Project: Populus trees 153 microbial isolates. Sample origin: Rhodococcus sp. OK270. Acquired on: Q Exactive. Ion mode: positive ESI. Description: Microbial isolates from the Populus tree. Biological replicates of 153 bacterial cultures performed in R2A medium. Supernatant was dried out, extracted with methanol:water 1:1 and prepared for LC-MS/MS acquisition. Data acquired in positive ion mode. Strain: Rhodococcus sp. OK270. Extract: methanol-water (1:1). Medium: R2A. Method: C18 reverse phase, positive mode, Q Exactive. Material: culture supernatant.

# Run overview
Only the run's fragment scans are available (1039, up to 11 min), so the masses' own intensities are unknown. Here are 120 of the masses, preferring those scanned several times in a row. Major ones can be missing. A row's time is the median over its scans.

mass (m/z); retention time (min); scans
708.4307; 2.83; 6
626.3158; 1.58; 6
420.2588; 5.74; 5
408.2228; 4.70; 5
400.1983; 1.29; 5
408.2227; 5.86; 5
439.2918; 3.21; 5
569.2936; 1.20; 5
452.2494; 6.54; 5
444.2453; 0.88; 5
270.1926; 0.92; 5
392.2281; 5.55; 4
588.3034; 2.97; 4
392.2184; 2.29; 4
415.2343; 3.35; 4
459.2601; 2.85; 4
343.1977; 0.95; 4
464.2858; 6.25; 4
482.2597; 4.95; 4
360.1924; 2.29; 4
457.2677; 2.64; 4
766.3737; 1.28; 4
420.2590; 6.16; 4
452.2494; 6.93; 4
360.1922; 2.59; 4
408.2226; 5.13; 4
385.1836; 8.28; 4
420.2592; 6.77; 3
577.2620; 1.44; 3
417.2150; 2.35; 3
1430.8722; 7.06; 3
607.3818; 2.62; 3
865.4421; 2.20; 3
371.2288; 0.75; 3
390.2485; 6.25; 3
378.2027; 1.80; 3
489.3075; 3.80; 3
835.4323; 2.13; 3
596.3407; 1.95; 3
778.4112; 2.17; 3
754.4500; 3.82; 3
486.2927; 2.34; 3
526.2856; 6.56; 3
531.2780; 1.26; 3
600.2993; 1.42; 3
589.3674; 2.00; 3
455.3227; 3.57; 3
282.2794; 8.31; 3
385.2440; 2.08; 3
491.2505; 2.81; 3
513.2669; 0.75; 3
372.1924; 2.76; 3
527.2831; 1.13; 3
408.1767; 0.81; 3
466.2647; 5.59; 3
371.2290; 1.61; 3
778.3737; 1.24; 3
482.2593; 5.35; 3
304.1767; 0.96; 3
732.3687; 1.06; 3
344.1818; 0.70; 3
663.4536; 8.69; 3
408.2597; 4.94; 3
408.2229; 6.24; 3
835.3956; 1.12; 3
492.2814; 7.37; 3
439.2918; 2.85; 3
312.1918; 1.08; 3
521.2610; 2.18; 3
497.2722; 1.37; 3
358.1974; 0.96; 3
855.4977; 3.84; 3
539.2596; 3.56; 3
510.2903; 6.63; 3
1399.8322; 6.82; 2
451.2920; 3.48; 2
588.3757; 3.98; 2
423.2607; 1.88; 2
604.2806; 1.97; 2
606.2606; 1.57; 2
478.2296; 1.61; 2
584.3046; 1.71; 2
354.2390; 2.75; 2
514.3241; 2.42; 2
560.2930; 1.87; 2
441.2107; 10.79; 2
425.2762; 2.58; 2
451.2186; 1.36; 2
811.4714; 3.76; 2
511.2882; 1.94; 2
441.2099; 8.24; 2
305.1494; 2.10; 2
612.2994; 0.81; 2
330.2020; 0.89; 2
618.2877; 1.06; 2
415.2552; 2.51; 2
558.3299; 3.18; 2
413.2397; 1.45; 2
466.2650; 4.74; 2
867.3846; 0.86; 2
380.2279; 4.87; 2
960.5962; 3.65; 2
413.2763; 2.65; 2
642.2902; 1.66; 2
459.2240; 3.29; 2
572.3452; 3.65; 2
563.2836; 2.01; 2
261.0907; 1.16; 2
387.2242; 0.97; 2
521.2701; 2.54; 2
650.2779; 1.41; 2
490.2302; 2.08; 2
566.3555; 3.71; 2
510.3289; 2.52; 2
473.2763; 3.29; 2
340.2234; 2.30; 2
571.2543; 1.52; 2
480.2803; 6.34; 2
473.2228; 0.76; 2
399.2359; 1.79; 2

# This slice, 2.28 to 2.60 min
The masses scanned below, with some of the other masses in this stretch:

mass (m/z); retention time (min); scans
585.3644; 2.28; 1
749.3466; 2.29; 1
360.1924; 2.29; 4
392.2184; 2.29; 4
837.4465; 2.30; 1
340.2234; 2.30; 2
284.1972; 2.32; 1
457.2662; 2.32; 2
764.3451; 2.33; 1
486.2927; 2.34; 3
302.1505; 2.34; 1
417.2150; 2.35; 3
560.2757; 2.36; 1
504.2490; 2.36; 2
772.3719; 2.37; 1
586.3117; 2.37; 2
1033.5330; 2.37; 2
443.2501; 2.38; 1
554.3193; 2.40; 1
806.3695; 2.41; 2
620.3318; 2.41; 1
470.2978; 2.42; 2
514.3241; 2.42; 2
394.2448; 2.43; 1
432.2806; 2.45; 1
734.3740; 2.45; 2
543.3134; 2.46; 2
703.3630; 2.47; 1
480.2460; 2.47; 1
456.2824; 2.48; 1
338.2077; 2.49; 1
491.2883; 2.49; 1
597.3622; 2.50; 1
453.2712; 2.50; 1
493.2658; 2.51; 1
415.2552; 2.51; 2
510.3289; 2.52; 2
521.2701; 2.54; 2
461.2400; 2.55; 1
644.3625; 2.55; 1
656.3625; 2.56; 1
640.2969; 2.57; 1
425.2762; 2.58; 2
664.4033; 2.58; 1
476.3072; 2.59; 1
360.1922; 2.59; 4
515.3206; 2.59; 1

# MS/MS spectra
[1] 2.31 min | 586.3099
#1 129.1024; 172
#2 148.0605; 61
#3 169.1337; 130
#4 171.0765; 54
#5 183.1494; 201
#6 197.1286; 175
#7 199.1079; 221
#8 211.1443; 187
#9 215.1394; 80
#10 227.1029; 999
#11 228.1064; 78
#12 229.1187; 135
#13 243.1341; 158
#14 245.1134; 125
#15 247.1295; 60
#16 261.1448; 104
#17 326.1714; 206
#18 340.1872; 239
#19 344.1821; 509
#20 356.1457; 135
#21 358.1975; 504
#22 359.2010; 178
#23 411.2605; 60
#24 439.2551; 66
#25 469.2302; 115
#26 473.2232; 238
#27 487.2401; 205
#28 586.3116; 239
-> C26H44N5O10+; most likely C26H43N5O10 as [M+H]+. No structure assigned.
Annotated peaks:
  148.0605 = C5H10NO4+
  169.1337 = C9H17N2O+
  171.0765 = C7H11N2O3+
  183.1494 = C10H19N2O+
  197.1286 = C10H17N2O2+
  199.1079 = C9H15N2O3+
  211.1443 = C11H19N2O2+
  215.1394 = C10H19N2O3+
  227.1029 = C10H15N2O4+
  229.1187 = C10H17N2O4+
  243.1341 = C11H19N2O4+
  245.1134 = C10H17N2O5+
  247.1295 = C10H19N2O5+
  261.1448 = C11H21N2O5+
  326.1714 = C15H24N3O5+
  340.1872 = C16H26N3O5+
  344.1821 = C15H26N3O6+
  356.1457 = C15H22N3O7+
  358.1975 = C16H28N3O6+
  469.2302 = C21H33N4O8+
  473.2232 = C20H33N4O9+
  487.2401 = C21H35N4O9+ (loss of C5H9NO)
  586.3116 = C26H44N5O10+ precursor

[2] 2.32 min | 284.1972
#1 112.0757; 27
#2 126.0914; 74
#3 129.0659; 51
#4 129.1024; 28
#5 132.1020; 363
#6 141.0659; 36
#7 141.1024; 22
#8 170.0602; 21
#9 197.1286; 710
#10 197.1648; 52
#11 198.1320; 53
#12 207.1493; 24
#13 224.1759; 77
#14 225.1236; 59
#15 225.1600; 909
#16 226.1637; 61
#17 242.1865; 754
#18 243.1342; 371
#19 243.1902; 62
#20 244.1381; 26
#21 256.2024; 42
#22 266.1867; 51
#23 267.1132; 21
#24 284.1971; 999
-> The ion is C14H26N3O3+. This scan alone may not settle the call.
Possible structures for C14H25N3O3 [M+H]+ (probability):
  CC(=O)NCCCCC1NC(=O)C(CC(C)C)NC1=O (in silico), p=0.11
  other, p=0.89
Annotated peaks:
  126.0914 = C7H12NO+
  129.0659 = C5H9N2O2+
  132.1020 = C6H14NO2+
  197.1286 = C10H17N2O2+ (loss of C4H9NO)
  197.1648 = C11H21N2O+ (loss of C3H5NO2)
  224.1759 = C12H22N3O+ (loss of C2H4O2)
  225.1236 = C11H17N2O3+ (loss of C3H9N)
  225.1600 = C12H21N2O2+ (loss of C2H5NO)
  242.1865 = C12H24N3O2+ (loss of C2H2O)
  256.2024 = C13H26N3O2+ (loss of CO)
  266.1867 = C14H24N3O2+ (loss of H2O)
  284.1971 = C14H26N3O3+ precursor

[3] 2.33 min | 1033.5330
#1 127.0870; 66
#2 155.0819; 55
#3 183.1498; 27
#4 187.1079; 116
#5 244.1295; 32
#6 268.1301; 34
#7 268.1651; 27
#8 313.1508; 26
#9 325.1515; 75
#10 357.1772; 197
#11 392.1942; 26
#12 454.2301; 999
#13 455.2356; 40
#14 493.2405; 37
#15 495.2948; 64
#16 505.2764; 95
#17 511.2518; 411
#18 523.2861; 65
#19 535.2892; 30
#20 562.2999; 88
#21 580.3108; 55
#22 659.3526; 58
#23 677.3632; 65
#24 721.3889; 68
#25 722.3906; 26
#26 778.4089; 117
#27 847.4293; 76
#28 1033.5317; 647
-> Low-mass fragments fit 155.0819 C7H11N2O2+, 127.0870 C6H11N2O+. No formula scored well. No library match.

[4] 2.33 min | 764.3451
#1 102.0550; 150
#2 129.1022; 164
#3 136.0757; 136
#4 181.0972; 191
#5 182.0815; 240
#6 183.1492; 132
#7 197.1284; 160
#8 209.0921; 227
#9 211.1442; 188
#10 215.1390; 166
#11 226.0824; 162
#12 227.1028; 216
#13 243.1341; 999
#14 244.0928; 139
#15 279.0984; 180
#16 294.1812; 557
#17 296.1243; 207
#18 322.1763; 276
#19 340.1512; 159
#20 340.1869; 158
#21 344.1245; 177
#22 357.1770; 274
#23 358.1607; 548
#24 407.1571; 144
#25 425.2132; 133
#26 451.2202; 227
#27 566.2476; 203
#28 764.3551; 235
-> Low-mass fragments fit 136.0757 C8H10NO+, 102.0550 C4H8NO2+. No formula scored well. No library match.

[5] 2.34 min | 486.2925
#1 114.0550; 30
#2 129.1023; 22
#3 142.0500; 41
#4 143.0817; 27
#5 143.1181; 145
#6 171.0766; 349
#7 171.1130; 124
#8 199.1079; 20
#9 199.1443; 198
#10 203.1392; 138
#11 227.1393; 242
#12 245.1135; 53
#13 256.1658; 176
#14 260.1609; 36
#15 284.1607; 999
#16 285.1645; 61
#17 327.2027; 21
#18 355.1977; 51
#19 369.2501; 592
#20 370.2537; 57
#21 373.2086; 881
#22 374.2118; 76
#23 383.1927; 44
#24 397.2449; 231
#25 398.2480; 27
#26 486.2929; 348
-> C22H40N5O7+; most likely C22H39N5O7 as [M+H]+. No structure assigned.
Annotated peaks:
  142.0500 = C6H8NO3+
  143.1181 = C7H15N2O+
  171.0766 = C7H11N2O3+
  171.1130 = C8H15N2O2+
  199.1443 = C10H19N2O2+
  203.1392 = C9H19N2O3+
  227.1393 = C11H19N2O3+
  245.1135 = C10H17N2O5+
  256.1658 = C12H22N3O3+
  284.1607 = C13H22N3O4+
  355.1977 = C16H27N4O5+
  369.2501 = C18H33N4O4+
  373.2086 = C16H29N4O6+
  383.1927 = C17H27N4O6+
  397.2449 = C19H33N4O5+ (loss of C3H7NO2)
  486.2929 = C22H40N5O7+ precursor

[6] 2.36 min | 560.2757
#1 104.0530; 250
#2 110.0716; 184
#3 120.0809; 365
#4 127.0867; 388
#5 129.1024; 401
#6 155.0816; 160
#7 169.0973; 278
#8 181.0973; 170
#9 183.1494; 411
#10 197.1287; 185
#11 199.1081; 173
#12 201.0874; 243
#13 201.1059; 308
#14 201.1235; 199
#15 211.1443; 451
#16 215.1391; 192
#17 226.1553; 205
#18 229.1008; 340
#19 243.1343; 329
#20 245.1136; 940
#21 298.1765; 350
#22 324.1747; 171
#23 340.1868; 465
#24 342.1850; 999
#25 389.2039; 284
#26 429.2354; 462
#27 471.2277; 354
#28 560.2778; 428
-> C24H42N5O8S+; most likely C24H41N5O8S as [M+H]+. No structure assigned.
Annotated peaks:
  104.0530 = C4H10NS+
  110.0716 = C5H8N3+
  120.0809 = C8H10N+
  127.0867 = C6H11N2O+
  155.0816 = C7H11N2O2+
  169.0973 = C8H13N2O2+
  181.0973 = C9H13N2O2+
  183.1494 = C10H19N2O+
  197.1287 = C10H17N2O2+
  199.1081 = C9H15N2O3+
  201.0874 = C8H13N2O4+
  201.1059 = C9H17N2OS+
  201.1235 = C9H17N2O3+
  211.1443 = C11H19N2O2+
  215.1391 = C10H19N2O3+
  226.1553 = C11H20N3O2+
  243.1343 = C11H19N2O4+
  245.1136 = C10H17N2O5+
  298.1765 = C14H24N3O4+
  324.1747 = C16H26N3O2S+
  340.1868 = C16H26N3O5+
  342.1850 = C16H28N3O3S+
  389.2039 = C16H29N4O7+
  429.2354 = C19H33N4O7+
  471.2277 = C21H35N4O6S+ (loss of C3H7NO2)
  560.2778 = C24H42N5O8S+ precursor

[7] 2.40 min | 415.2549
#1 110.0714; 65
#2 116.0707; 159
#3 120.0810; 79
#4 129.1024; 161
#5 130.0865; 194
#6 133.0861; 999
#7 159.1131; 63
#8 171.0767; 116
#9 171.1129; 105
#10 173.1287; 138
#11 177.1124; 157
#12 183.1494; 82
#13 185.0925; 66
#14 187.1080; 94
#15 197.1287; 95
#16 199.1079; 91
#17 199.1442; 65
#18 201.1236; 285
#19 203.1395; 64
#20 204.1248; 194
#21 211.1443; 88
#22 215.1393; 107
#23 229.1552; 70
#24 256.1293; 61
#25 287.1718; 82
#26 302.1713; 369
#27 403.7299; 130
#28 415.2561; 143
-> C19H35N4O6+; most likely C19H34N4O6 as [M+H]+. No structure assigned. This scan alone may not settle the call.
Annotated peaks:
  110.0714 = C5H8N3+
  116.0707 = C5H10NO2+
  120.0810 = C8H10N+
  130.0865 = C6H12NO2+
  133.0861 = C6H13O3+
  159.1131 = C7H15N2O2+
  171.0767 = C7H11N2O3+
  171.1129 = C8H15N2O2+
  173.1287 = C8H17N2O2+
  177.1124 = C8H17O4+
  183.1494 = C10H19N2O+
  185.0925 = C8H13N2O3+
  187.1080 = C8H15N2O3+
  197.1287 = C10H17N2O2+
  199.1079 = C9H15N2O3+
  199.1442 = C10H19N2O2+
  201.1236 = C9H17N2O3+
  203.1395 = C9H19N2O3+
  211.1443 = C11H19N2O2+
  215.1393 = C10H19N2O3+
  229.1552 = C11H21N2O3+
  256.1293 = C11H18N3O4+
  287.1718 = C12H23N4O4+
  302.1713 = C13H24N3O5+
  415.2561 = C19H35N4O6+ precursor

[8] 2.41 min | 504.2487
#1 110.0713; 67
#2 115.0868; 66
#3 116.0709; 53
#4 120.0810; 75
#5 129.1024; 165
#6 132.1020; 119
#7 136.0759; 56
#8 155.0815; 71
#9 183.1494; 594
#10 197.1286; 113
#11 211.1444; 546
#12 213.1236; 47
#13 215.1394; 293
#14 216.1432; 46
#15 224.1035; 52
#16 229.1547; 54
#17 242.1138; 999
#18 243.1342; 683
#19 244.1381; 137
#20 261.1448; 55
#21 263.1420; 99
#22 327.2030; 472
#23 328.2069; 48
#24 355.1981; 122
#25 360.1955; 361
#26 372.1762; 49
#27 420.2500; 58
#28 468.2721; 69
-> C21H38N5O7S+; most likely C21H37N5O7S as [M+H]+. No structure assigned. Likely class: Polypeptides.
Annotated peaks:
  110.0713 = C5H8N3+
  115.0868 = C5H11N2O+
  116.0709 = C5H10NO2+
  120.0810 = C8H10N+
  132.1020 = C6H14NO2+
  136.0759 = C8H10NO+
  155.0815 = C7H11N2O2+
  183.1494 = C10H19N2O+
  197.1286 = C10H17N2O2+
  211.1444 = C11H19N2O2+
  213.1236 = C10H17N2O3+
  215.1394 = C10H19N2O3+
  224.1035 = C10H14N3O3+
  229.1547 = C11H21N2O3+
  242.1138 = C10H16N3O4+
  243.1342 = C11H19N2O4+
  261.1448 = C11H21N2O5+
  327.2030 = C15H27N4O4+
  355.1981 = C16H27N4O5+
  360.1955 = C16H30N3O4S+
  372.1762 = C16H26N3O7+

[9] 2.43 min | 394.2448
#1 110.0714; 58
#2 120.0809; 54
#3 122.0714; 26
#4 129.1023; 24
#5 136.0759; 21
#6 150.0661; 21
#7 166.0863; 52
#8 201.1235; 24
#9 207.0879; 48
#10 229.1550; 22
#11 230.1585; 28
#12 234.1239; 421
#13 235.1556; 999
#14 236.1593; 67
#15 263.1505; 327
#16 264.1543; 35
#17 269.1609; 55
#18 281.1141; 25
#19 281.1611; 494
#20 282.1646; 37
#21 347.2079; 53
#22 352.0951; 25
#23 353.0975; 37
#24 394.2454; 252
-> Tentative formulas, best first: C19H32N5O4+, score 0.89. The first would be C19H31N5O4 as [M+H]+. Assuming C19H32N5O4+: assigned product ions: 347.2079 C18H27N4O3+, 281.1611 C13H21N4O3+, 269.1609 C12H21N4O3+, 263.1505 C13H19N4O2+, 235.1556 C12H19N4O+, 234.1239 C12H16N3O2+, 207.0879 C9H11N4O2+, 166.0863 C9H12NO2+, 120.0809 C8H10N+, 110.0714 C5H8N3+. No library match.

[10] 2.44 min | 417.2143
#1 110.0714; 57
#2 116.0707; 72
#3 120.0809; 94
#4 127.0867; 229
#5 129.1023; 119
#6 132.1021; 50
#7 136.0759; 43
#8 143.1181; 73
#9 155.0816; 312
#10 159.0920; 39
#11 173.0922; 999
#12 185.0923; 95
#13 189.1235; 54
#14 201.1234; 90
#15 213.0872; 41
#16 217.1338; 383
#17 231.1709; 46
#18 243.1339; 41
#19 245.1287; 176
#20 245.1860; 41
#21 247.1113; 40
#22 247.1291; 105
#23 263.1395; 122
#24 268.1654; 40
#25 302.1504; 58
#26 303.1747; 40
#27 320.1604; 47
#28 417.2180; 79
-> C21H29N4O5+; most likely C21H28N4O5 as [M+H]+. No structure assigned.
Possible structures for C21H28N4O5 [M+H]+ (probability):
  O=C(O)CNC(=O)C1CCCN1C(=O)C(Cc1ccccc1)NC(=O)C1CCCN1, p=0.52
  other, p=0.48
Annotated peaks:
  110.0714 = C5H8N3+
  116.0707 = C5H10NO2+
  120.0809 = C8H10N+
  127.0867 = C6H11N2O+
  132.1021 = C6H14NO2+
  136.0759 = C8H10NO+
  143.1181 = C7H15N2O+
  155.0816 = C7H11N2O2+
  173.0922 = C7H13N2O3+
  185.0923 = C8H13N2O3+
  189.1235 = C8H17N2O3+
  201.1234 = C9H17N2O3+
  213.0872 = C9H13N2O4+
  217.1338 = C13H17N2O+
  231.1709 = C11H23N2O3+
  243.1339 = C11H19N2O4+
  245.1287 = C14H17N2O2+
  247.1291 = C10H19N2O5+
  263.1395 = C14H19N2O3+
  268.1654 = C13H22N3O3+
  302.1504 = C16H20N3O3+
  320.1604 = C16H22N3O4+ (loss of C5H7NO)
  417.2180 = C21H29N4O5+ precursor

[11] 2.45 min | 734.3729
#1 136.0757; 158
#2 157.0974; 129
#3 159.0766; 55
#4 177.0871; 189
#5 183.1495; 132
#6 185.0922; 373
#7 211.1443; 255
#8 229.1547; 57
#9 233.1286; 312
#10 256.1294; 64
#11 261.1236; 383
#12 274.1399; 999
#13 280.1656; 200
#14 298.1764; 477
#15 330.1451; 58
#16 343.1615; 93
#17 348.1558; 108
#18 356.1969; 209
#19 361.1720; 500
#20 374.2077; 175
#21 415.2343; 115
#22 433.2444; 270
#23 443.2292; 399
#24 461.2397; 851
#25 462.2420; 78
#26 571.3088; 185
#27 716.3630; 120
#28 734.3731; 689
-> C34H52N7O11+; most likely C34H51N7O11 as [M+H]+. No structure assigned.
Annotated peaks:
  136.0757 = C8H10NO+
  157.0974 = C7H13N2O2+
  159.0766 = C6H11N2O3+
  177.0871 = C6H13N2O4+
  183.1495 = C10H19N2O+
  185.0922 = C8H13N2O3+
  211.1443 = C11H19N2O2+
  229.1547 = C11H21N2O3+
  233.1286 = C13H17N2O2+
  256.1294 = C11H18N3O4+
  261.1236 = C14H17N2O3+
  274.1399 = C11H20N3O5+
  280.1656 = C14H22N3O3+
  298.1764 = C14H24N3O4+
  330.1451 = C17H20N3O4+
  356.1969 = C20H26N3O3+
  571.3088 = C25H43N6O9+
  716.3630 = C34H50N7O10+ (loss of H2O)
  734.3731 = C34H52N7O11+ precursor

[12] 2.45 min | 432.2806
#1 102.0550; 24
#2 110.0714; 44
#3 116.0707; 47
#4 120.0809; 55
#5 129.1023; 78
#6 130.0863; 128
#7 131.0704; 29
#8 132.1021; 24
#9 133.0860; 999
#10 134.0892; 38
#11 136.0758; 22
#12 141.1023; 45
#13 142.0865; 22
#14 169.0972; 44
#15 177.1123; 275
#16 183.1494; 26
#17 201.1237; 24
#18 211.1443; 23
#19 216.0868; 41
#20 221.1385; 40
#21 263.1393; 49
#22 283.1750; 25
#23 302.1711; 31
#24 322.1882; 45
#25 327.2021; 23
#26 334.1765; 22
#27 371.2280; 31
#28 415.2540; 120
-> Elutes with scan 7, and together they fit one molecule, C19H34N4O6, as [M+H]+ there and [M+NH4]+ here. Going by this scan only: Likely Nonaethylene glycol, OCCOCCOCCOCCOCCOCCOCCOCCOCCO (C18H38O10, [M+NH4]+).
Possible structures for C18H38O10 [M+NH4]+ (probability):
  Nonaethylene glycol, OCCOCCOCCOCCOCCOCCOCCOCCOCCO, p=0.87
  other, p=0.13
Annotated peaks:
  133.0860 = C6H13O3+
  177.1123 = C8H17O4+
  216.0868 = C9H14NO5+
  221.1385 = C10H21O5+
  415.2540 = C18H39O10+ (loss of NH3)

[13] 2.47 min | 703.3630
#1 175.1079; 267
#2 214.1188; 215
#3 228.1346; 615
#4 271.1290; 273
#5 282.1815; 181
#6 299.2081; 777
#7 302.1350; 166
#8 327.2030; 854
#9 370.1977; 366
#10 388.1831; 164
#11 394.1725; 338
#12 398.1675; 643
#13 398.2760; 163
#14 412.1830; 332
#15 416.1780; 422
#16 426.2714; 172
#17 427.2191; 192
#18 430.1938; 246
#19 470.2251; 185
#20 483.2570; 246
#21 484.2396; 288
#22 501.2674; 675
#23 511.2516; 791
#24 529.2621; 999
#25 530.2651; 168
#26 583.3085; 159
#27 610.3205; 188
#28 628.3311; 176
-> Ion formula probably C29H51N8O12+.
Annotated peaks:
  175.1079 = C7H15N2O3+
  214.1188 = C9H16N3O3+
  228.1346 = C10H18N3O3+
  271.1290 = C12H19N2O5+
  282.1815 = C14H24N3O3+
  299.2081 = C14H27N4O3+
  302.1350 = C12H20N3O6+
  529.2621 = C22H37N6O9+
  583.3085 = C26H43N6O9+
  610.3205 = C27H44N7O9+ (loss of C2H7NO3)
  628.3311 = C27H46N7O10+ (loss of C2H5NO2)

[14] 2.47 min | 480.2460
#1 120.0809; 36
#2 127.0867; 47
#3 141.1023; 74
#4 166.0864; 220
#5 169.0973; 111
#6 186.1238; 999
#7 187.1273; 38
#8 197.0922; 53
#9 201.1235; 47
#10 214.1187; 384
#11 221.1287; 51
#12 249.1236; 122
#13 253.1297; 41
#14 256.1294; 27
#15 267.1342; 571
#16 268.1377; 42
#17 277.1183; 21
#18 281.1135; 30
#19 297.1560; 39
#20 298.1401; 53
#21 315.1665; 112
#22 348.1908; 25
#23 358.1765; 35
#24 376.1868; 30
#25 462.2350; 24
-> C22H34N5O7+; most likely C22H33N5O7 as [M+H]+. No structure assigned.
Possible structures for C22H33N5O7 [M+H]+ (probability):
  CC(C)C(NC(=O)C(N)CC(N)=O)C(=O)NC(C(=O)NC(Cc1ccccc1)C(=O)O)C(C)O (in silico), p=0.10
  other, p=0.90
Annotated peaks:
  127.0867 = C6H11N2O+
  141.1023 = C7H13N2O+
  166.0864 = C9H12NO2+
  169.0973 = C8H13N2O2+
  186.1238 = C8H16N3O2+
  197.0922 = C9H13N2O3+
  201.1235 = C9H17N2O3+
  214.1187 = C9H16N3O3+
  221.1287 = C12H17N2O2+
  249.1236 = C13H17N2O3+
  253.1297 = C11H17N4O3+
  267.1342 = C13H19N2O4+
  298.1401 = C13H20N3O5+
  315.1665 = C13H23N4O5+

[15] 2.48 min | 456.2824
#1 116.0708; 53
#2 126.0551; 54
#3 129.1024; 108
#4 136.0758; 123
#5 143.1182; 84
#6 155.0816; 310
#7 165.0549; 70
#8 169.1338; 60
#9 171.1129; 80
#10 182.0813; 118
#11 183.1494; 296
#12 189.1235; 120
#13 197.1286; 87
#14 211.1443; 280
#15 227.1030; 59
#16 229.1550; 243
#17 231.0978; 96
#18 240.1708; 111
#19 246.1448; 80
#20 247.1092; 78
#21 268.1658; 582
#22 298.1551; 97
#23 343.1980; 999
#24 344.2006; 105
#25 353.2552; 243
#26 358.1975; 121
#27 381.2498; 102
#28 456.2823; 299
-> C21H38N5O6+; most likely C21H37N5O6 as [M+H]+. No structure assigned.
Annotated peaks:
  116.0708 = C5H10NO2+
  126.0551 = C6H8NO2+
  136.0758 = C8H10NO+
  143.1182 = C7H15N2O+
  155.0816 = C7H11N2O2+
  165.0549 = C9H9O3+
  169.1338 = C9H17N2O+
  171.1129 = C8H15N2O2+
  182.0813 = C9H12NO3+
  183.1494 = C10H19N2O+
  189.1235 = C8H17N2O3+
  197.1286 = C10H17N2O2+
  211.1443 = C11H19N2O2+
  227.1030 = C10H15N2O4+
  229.1550 = C11H21N2O3+
  231.0978 = C9H15N2O5+
  240.1708 = C12H22N3O2+
  246.1448 = C10H20N3O4+
  268.1658 = C13H22N3O3+
  343.1980 = C15H27N4O5+
  353.2552 = C18H33N4O3+
  358.1975 = C16H28N3O6+ (loss of C5H10N2)
  381.2498 = C19H33N4O4+ (loss of C2H5NO2)
  456.2823 = C21H38N5O6+ precursor

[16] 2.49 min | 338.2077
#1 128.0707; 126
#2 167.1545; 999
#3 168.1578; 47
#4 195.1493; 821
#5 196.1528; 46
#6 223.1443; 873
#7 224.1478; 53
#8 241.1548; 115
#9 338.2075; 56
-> C17H28N3O4+; most likely C17H27N3O4 as [M+H]+. No structure assigned. Likely class: Carboxylic acids and derivatives.
Annotated peaks:
  128.0707 = C6H10NO2+
  167.1545 = C10H19N2+
  195.1493 = C11H19N2O+
  223.1443 = C12H19N2O2+
  241.1548 = C12H21N2O3+ (loss of C5H7NO)
  338.2075 = C17H28N3O4+ precursor

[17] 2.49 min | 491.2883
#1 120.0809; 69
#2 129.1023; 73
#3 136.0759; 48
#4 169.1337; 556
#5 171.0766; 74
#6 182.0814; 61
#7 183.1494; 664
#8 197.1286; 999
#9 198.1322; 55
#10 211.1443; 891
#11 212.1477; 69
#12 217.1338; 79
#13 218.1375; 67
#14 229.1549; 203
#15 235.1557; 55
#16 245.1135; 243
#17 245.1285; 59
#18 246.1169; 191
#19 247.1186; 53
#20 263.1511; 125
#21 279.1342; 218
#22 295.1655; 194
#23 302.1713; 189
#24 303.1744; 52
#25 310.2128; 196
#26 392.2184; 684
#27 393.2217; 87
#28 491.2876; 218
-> Low-mass fragments fit 171.0766 C7H11N2O3+, 169.1337 C9H17N2O+, 120.0809 C8H10N+. No formula scored well. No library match.

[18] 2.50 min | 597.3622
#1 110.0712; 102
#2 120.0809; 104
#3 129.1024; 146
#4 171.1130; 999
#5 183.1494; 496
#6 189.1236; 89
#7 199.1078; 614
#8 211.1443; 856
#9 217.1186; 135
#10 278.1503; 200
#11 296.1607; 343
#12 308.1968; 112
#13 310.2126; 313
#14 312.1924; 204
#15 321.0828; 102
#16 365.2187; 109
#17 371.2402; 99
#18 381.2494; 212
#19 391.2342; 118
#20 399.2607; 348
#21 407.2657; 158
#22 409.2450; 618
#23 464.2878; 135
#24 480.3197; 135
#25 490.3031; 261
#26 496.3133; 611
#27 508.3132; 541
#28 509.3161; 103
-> Low-mass fragments fit 171.1130 C8H15N2O2+, 120.0809 C8H10N+, 110.0712 C5H8N3+. Tentative formulas, best first: C28H49N6O8+, score 0.21. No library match.

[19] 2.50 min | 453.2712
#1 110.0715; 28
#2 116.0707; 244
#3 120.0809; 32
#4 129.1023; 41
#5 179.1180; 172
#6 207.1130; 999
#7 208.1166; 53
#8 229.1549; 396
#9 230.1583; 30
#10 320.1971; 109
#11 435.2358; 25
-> Low-mass fragments fit 116.0707 C5H10NO2+. Tentative formulas, best first: C22H37N4O6+, score 0.44. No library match.

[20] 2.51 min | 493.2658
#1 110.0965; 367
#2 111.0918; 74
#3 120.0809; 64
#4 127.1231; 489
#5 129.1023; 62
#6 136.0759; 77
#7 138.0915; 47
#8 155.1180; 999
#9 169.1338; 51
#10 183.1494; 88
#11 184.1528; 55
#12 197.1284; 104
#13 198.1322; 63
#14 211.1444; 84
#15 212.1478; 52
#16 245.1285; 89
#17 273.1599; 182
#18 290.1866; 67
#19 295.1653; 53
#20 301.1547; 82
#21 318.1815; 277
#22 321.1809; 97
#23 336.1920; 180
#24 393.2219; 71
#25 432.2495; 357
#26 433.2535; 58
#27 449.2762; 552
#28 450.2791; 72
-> Neutral losses: CO2 to 449.2762. Low-mass fragments fit 169.1338 C9H17N2O+, 155.1180 C8H15N2O+, 136.0759 C8H10NO+, 127.1231 C7H15N2+, 120.0809 C8H10N+, 111.0918 C6H11N2+, 110.0965 C7H12N+. Tentative formulas, best first: C24H37N4O7+, score 0.29. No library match.

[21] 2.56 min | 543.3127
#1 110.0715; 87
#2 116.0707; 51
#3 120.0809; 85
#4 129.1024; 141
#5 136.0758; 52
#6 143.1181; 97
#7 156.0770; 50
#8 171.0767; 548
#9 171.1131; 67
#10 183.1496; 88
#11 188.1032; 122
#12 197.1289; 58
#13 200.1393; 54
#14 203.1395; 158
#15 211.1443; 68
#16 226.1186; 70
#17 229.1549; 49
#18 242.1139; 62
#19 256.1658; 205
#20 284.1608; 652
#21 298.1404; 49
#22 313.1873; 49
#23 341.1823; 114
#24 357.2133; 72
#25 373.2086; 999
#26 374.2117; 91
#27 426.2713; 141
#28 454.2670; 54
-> C24H43N6O8+; most likely C24H42N6O8 as [M+H]+. No structure assigned.
Annotated peaks:
  110.0715 = C5H8N3+
  116.0707 = C5H10NO2+
  120.0809 = C8H10N+
  136.0758 = C8H10NO+
  143.1181 = C7H15N2O+
  156.0770 = C6H10N3O2+
  171.0767 = C7H11N2O3+
  171.1131 = C8H15N2O2+
  183.1496 = C10H19N2O+
  188.1032 = C7H14N3O3+
  197.1289 = C10H17N2O2+
  200.1393 = C9H18N3O2+
  203.1395 = C9H19N2O3+
  211.1443 = C11H19N2O2+
  226.1186 = C10H16N3O3+
  229.1549 = C11H21N2O3+
  242.1139 = C10H16N3O4+
  256.1658 = C12H22N3O3+
  284.1608 = C13H22N3O4+
  298.1404 = C13H20N3O5+
  313.1873 = C14H25N4O4+
  341.1823 = C15H25N4O5+
  357.2133 = C16H29N4O5+
  373.2086 = C16H29N4O6+
  426.2713 = C20H36N5O5+
  454.2670 = C21H36N5O6+ (loss of C3H7NO2)

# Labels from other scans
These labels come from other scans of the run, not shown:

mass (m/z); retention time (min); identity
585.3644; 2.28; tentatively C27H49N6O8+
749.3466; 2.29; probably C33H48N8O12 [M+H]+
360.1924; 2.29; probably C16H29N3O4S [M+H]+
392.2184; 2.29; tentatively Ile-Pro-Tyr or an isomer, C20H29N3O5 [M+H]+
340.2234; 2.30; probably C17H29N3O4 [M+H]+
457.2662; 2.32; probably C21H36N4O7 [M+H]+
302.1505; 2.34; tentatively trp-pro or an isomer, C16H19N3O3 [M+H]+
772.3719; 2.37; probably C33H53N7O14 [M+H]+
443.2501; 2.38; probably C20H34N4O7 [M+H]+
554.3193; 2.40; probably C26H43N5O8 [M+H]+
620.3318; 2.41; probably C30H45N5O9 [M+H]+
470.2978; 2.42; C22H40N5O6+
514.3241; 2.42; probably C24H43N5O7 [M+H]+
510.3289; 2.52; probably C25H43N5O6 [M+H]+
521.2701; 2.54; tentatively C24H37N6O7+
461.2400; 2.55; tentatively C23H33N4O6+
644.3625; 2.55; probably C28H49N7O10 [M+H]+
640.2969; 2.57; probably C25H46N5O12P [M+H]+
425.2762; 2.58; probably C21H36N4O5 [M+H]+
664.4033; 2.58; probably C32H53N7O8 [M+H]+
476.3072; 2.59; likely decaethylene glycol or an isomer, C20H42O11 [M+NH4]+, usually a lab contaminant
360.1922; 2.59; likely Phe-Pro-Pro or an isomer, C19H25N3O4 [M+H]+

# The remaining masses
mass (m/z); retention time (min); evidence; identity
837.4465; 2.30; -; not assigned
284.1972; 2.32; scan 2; probably C14H26N3O3+
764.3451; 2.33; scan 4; not assigned
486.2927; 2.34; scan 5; probably C22H39N5O7 [M+H]+
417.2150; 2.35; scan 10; probably C21H28N4O5 [M+H]+
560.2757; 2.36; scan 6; probably C24H41N5O8S [M+H]+
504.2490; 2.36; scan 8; probably C21H37N5O7S [M+H]+
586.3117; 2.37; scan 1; probably C26H43N5O10 [M+H]+
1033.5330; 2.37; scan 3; not assigned
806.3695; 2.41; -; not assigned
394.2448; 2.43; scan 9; not assigned
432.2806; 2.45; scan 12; likely Nonaethylene glycol, C18H38O10 [M+NH4]+, usually a lab contaminant
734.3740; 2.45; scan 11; probably C34H51N7O11 [M+H]+
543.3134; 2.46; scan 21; probably C24H42N6O8 [M+H]+
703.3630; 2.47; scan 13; tentatively C29H51N8O12+
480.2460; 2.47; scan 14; probably C22H33N5O7 [M+H]+
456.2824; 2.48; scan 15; probably C21H37N5O6 [M+H]+
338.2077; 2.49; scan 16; probably C17H27N3O4 [M+H]+
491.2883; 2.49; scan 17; not assigned
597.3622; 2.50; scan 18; not assigned
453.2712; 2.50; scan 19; not assigned
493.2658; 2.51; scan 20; not assigned
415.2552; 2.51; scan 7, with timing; probably C19H34N4O6 [M+H]+, though it may just be [M+H]+ of the molecule that gives 432.2806 (likely Nonaethylene glycol), usually a lab contaminant
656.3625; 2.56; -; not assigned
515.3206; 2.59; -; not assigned